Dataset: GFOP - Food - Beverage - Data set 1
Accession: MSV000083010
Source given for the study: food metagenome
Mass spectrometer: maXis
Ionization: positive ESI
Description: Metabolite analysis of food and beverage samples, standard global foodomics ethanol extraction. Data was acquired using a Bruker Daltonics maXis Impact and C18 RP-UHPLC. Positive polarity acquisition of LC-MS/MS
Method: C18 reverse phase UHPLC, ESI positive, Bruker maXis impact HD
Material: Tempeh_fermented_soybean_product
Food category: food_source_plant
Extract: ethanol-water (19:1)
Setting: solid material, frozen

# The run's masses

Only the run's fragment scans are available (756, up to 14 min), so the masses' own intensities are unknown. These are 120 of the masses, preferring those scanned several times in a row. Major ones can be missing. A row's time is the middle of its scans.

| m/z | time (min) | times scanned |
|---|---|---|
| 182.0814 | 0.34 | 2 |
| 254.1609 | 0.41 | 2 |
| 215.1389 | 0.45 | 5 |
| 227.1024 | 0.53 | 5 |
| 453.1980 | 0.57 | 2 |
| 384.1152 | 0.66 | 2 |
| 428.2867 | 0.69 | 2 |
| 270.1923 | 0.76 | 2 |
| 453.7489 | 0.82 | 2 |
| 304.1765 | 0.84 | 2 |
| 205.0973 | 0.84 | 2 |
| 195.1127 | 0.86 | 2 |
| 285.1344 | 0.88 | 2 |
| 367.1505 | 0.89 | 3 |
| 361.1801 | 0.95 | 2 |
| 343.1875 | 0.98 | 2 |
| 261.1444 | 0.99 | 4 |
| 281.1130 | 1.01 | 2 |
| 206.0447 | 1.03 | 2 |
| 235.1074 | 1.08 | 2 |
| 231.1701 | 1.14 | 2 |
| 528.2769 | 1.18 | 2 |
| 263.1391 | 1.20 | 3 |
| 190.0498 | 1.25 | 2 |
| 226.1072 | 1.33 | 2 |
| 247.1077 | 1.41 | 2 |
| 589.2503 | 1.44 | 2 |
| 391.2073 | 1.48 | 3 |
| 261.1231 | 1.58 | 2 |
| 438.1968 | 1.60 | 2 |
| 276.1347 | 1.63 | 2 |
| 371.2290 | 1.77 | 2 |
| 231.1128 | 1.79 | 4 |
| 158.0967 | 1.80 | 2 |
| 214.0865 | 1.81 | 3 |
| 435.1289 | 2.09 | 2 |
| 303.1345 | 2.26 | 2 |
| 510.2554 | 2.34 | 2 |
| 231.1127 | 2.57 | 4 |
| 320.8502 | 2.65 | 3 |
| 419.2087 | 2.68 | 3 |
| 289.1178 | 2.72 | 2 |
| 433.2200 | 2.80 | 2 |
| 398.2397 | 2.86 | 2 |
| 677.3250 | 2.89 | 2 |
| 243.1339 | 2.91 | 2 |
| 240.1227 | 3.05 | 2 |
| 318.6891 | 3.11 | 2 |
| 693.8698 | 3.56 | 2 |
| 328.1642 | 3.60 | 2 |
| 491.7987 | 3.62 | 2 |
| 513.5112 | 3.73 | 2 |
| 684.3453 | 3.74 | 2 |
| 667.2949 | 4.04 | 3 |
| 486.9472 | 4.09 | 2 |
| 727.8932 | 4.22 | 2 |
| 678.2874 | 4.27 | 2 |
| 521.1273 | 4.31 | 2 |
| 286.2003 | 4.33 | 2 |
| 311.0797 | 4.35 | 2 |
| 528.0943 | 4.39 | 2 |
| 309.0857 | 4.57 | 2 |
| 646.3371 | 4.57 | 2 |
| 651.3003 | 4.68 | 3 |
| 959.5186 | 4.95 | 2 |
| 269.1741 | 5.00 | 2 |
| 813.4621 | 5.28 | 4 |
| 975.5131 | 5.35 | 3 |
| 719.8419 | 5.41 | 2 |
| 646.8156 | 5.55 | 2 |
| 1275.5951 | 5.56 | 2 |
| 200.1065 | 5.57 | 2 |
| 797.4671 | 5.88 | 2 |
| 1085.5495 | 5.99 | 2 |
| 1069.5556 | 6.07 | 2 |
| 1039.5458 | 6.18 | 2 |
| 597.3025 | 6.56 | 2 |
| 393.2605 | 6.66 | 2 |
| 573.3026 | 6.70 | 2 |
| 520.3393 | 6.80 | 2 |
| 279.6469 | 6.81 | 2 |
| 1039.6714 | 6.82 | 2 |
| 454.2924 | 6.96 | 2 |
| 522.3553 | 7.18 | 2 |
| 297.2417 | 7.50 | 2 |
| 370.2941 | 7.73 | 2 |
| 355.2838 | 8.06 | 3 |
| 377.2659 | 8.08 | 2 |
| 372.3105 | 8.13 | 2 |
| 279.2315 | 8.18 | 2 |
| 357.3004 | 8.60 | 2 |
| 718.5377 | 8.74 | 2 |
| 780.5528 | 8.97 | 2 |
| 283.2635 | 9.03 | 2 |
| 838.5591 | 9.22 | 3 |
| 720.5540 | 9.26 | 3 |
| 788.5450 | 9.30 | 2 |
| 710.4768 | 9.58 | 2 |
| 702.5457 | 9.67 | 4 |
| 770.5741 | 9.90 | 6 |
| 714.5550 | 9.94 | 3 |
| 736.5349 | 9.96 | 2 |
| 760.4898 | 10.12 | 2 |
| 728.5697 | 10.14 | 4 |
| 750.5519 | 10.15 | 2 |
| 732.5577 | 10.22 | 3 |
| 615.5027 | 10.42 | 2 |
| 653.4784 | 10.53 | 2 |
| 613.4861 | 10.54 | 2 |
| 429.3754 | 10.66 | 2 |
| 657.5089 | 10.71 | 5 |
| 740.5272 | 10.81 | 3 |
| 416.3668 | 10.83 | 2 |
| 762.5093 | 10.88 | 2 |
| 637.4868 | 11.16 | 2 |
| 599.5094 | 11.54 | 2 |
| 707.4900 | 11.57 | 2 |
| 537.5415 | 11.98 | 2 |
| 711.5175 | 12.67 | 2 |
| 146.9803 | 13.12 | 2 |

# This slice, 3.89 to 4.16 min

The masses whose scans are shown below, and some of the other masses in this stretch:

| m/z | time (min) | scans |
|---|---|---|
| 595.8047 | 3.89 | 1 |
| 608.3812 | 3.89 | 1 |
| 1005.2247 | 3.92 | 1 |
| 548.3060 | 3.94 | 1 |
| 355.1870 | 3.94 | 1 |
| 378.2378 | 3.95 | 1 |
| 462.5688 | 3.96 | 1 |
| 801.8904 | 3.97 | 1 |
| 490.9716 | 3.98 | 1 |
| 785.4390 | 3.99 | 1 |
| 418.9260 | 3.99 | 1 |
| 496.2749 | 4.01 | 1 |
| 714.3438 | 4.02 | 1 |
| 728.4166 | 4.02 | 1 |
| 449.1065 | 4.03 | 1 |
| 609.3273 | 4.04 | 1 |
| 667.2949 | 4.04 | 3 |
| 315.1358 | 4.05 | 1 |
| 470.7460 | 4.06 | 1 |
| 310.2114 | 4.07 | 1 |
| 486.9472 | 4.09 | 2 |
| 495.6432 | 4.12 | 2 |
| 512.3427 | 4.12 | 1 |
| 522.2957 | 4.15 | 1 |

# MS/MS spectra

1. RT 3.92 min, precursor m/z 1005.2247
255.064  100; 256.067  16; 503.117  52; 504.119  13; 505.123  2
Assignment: Best ion formula, uncertain: C48H45O24+. This ion alone may not settle the call.

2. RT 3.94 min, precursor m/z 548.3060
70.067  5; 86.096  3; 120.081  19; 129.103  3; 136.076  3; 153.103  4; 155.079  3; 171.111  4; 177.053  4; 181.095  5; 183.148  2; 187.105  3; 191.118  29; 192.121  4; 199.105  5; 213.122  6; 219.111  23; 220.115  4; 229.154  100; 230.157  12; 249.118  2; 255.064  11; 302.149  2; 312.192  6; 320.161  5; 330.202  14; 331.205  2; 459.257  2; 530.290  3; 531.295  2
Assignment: C27H42N5O7+; most likely C27H41N5O7 as [M+H]+. No structure assigned. Likely class: Polypeptides.

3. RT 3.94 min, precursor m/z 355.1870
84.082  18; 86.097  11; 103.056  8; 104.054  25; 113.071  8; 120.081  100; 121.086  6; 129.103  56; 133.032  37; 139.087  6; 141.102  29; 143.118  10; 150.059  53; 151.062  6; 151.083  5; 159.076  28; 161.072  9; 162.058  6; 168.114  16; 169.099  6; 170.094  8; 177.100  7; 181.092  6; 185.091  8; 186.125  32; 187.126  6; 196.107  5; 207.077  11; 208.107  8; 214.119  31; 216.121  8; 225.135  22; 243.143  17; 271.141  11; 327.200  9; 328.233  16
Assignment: Fragments with one fitting formula: 120.081 C8H10N+, 113.071 C5H9N2O+, 86.097 C5H12N+. Commonly read as 120.081 (phenylalanine immonium), though other structures fit.

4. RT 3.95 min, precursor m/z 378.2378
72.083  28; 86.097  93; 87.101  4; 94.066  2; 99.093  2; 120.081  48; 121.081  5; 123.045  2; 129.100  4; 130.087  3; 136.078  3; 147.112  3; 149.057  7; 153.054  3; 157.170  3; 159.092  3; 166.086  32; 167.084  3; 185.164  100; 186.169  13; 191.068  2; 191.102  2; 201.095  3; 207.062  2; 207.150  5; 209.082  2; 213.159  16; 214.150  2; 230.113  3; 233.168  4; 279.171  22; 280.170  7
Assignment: The ion is C20H32N3O4+. Likely class: Polypeptides.

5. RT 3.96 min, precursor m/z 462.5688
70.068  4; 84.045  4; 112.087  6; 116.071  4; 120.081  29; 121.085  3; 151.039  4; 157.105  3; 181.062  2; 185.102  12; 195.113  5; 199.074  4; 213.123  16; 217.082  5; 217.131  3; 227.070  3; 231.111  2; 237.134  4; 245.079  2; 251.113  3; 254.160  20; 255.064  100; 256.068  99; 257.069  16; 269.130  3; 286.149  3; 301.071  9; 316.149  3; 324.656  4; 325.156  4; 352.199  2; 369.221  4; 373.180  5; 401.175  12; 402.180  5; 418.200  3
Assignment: Fragments with one fitting formula: 120.081 C8H10N+, 112.087 C5H10N3+. Commonly read as 120.081 (phenylalanine immonium), though other structures fit.

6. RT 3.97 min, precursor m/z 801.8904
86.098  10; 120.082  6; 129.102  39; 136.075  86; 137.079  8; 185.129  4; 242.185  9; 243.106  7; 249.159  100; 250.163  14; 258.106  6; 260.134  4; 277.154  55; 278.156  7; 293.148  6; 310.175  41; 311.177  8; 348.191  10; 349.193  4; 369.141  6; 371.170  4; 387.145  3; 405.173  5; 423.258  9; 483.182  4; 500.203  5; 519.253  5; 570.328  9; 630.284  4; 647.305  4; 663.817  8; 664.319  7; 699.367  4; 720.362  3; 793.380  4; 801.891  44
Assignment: Fragments with one fitting formula: 120.082 C8H10N+, 86.098 C5H12N+.

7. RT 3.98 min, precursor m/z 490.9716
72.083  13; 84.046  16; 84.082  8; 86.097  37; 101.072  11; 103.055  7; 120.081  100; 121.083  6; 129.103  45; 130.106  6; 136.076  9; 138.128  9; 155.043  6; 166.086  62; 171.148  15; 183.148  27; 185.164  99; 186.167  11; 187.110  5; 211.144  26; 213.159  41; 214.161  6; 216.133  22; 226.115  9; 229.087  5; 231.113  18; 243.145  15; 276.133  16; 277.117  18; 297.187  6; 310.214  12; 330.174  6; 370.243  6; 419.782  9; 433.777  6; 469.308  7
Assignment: Fragments with one fitting formula: 138.128 C9H16N+, 120.081 C8H10N+, 101.072 C4H9N2O+, 86.097 C5H12N+, 84.046 C4H6NO+. Commonly read as 120.081 (phenylalanine immonium), 86.097 (leucine or isoleucine immonium), 84.046 (glutamate or glutamine fragment), though other structures fit.

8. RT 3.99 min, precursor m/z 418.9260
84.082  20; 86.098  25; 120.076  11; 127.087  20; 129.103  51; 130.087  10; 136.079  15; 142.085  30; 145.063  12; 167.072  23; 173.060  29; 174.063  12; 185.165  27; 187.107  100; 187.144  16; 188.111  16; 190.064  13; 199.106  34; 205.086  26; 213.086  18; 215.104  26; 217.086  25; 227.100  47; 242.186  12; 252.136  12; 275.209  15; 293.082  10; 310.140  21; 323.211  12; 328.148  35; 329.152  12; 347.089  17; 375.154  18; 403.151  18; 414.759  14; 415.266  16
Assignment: Fragments with one fitting formula: 167.072 C9H11O3+, 127.087 C6H11N2O+, 86.098 C5H12N+, 84.082 C5H10N+. Commonly read as 86.098 (leucine or isoleucine immonium), 84.082 (lysine or pipecolate immonium), though other structures fit.

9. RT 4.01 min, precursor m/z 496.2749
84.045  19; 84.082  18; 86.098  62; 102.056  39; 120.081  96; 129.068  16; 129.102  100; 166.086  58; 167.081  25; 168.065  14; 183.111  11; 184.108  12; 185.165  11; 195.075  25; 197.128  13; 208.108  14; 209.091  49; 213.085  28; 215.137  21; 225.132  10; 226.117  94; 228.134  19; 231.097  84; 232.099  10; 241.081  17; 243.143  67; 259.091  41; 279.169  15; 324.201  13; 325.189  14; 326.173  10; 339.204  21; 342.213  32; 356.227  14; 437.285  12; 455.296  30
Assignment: Best ion formula, uncertain: C22H42NO11+. A better scan would help confirm this.

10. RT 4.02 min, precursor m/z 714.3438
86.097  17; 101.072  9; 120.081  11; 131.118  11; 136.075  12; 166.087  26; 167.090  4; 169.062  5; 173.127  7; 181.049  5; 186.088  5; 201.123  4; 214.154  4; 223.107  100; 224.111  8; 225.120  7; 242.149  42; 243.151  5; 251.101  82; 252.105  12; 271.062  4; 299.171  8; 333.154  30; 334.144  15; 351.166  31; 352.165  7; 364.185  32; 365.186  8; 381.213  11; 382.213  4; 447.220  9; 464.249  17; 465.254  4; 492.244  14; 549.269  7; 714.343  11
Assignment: Fragments with one fitting formula: 120.081 C8H10N+, 101.072 C4H9N2O+, 86.097 C5H12N+. Commonly read as 86.097 (leucine or isoleucine immonium), though other structures fit.

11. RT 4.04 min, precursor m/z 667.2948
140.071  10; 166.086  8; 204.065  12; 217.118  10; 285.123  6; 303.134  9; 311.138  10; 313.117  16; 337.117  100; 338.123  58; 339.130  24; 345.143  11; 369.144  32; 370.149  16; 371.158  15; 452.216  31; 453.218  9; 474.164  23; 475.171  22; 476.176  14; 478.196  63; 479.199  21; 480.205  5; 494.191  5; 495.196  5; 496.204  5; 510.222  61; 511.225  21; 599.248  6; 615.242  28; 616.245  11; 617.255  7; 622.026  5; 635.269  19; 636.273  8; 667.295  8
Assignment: C34H43N4O10+; most likely C34H42N4O10 as [M+H]+. No structure assigned. Likely class: Tetrapyrroles and derivatives.
Candidates for C34H42N4O10 [M+H]+, with the chance of each: COC(=O)C1C(=O)c2c([nH]c(CC3NC(=O)C(C)=C3CCO)c2C)C1c1[nH]c(CC2NC(=O)C(C(O)CO)=C2C)c(C)c1CCC(=O)O (in silico) 0.16; none of these 0.84

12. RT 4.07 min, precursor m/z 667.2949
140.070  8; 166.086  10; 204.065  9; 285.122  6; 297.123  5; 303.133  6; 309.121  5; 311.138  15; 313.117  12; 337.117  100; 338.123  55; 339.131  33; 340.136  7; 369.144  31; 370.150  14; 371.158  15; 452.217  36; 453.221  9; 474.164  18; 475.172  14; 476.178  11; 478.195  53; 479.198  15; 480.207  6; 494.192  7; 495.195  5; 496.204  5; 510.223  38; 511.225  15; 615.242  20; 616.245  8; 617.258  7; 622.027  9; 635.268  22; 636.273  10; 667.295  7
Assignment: C34H43N4O10+; most likely C34H42N4O10 as [M+H]+. No structure assigned. Likely class: Tetrapyrroles and derivatives.
Candidates for C34H42N4O10 [M+H]+, with the chance of each: COC(=O)C1C(=O)c2c([nH]c(CC3NC(=O)C(C)=C3CCO)c2C)C1c1[nH]c(CC2NC(=O)C(C(O)CO)=C2C)c(C)c1CCC(=O)O (in silico) 0.16; none of these 0.84

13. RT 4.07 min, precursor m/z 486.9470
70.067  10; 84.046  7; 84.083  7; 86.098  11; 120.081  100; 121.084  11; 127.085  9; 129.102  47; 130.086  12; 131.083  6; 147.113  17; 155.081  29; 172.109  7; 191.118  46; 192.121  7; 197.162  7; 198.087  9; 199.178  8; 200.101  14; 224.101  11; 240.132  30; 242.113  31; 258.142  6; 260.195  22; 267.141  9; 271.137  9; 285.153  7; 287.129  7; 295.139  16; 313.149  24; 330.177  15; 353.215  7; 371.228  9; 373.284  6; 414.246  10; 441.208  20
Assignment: Fragments with one fitting formula: 147.113 C6H15N2O2+, 120.081 C8H10N+, 86.098 C5H12N+. Commonly read as 120.081 (phenylalanine immonium), though other structures fit.

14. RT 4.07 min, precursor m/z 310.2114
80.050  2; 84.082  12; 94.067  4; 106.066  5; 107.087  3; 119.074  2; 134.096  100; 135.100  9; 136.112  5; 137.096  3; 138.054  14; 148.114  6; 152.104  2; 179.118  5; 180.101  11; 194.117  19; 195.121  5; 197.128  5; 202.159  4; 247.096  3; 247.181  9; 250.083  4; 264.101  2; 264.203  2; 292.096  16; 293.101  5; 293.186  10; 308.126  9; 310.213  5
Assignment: Candidate ion formulas, none certain: C16H28N3O3+ 0.93. The first would be C16H27N3O3 as [M+H]+. Mass differences fit NH3 to 293.186. Fragments with one fitting formula: 134.096 C9H12N+.

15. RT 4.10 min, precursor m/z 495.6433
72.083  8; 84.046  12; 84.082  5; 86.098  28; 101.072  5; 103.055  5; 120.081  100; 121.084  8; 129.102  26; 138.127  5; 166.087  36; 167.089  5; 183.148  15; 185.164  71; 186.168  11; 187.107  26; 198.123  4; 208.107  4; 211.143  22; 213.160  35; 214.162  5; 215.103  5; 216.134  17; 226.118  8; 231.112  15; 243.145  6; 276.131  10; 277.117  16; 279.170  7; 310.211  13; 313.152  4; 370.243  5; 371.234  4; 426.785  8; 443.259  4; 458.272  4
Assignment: Fragments with one fitting formula: 120.081 C8H10N+, 84.046 C4H6NO+. Commonly read as 120.081 (phenylalanine immonium), though other structures fit.

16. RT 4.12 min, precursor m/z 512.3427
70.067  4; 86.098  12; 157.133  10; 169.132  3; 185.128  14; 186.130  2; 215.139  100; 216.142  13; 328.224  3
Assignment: C25H46N5O6+; most likely C25H45N5O6 as [M+H]+. No structure assigned. Likely class: Polypeptides.

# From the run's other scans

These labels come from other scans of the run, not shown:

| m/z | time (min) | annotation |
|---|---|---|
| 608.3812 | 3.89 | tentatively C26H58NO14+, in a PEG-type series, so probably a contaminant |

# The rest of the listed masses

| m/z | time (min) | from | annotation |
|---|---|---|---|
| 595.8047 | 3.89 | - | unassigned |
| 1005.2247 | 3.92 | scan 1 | tentatively C48H45O24+ |
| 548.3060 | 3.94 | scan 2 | probably C27H41N5O7 [M+H]+ |
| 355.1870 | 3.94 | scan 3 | unassigned |
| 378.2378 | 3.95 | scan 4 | C20H32N3O4+ |
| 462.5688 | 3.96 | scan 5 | unassigned |
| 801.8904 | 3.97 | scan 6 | unassigned |
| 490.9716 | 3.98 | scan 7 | unassigned |
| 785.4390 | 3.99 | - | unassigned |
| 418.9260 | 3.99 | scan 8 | unassigned |
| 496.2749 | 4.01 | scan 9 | tentatively C22H42NO11+ |
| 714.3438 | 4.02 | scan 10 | unassigned |
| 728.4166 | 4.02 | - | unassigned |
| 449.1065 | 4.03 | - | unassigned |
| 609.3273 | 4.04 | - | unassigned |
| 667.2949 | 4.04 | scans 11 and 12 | probably C34H42N4O10 [M+H]+ |
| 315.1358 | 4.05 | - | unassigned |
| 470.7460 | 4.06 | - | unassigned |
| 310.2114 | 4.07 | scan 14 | unassigned |
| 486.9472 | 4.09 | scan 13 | unassigned |
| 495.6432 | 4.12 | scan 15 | unassigned |
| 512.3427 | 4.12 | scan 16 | probably C25H45N5O6 [M+H]+ |
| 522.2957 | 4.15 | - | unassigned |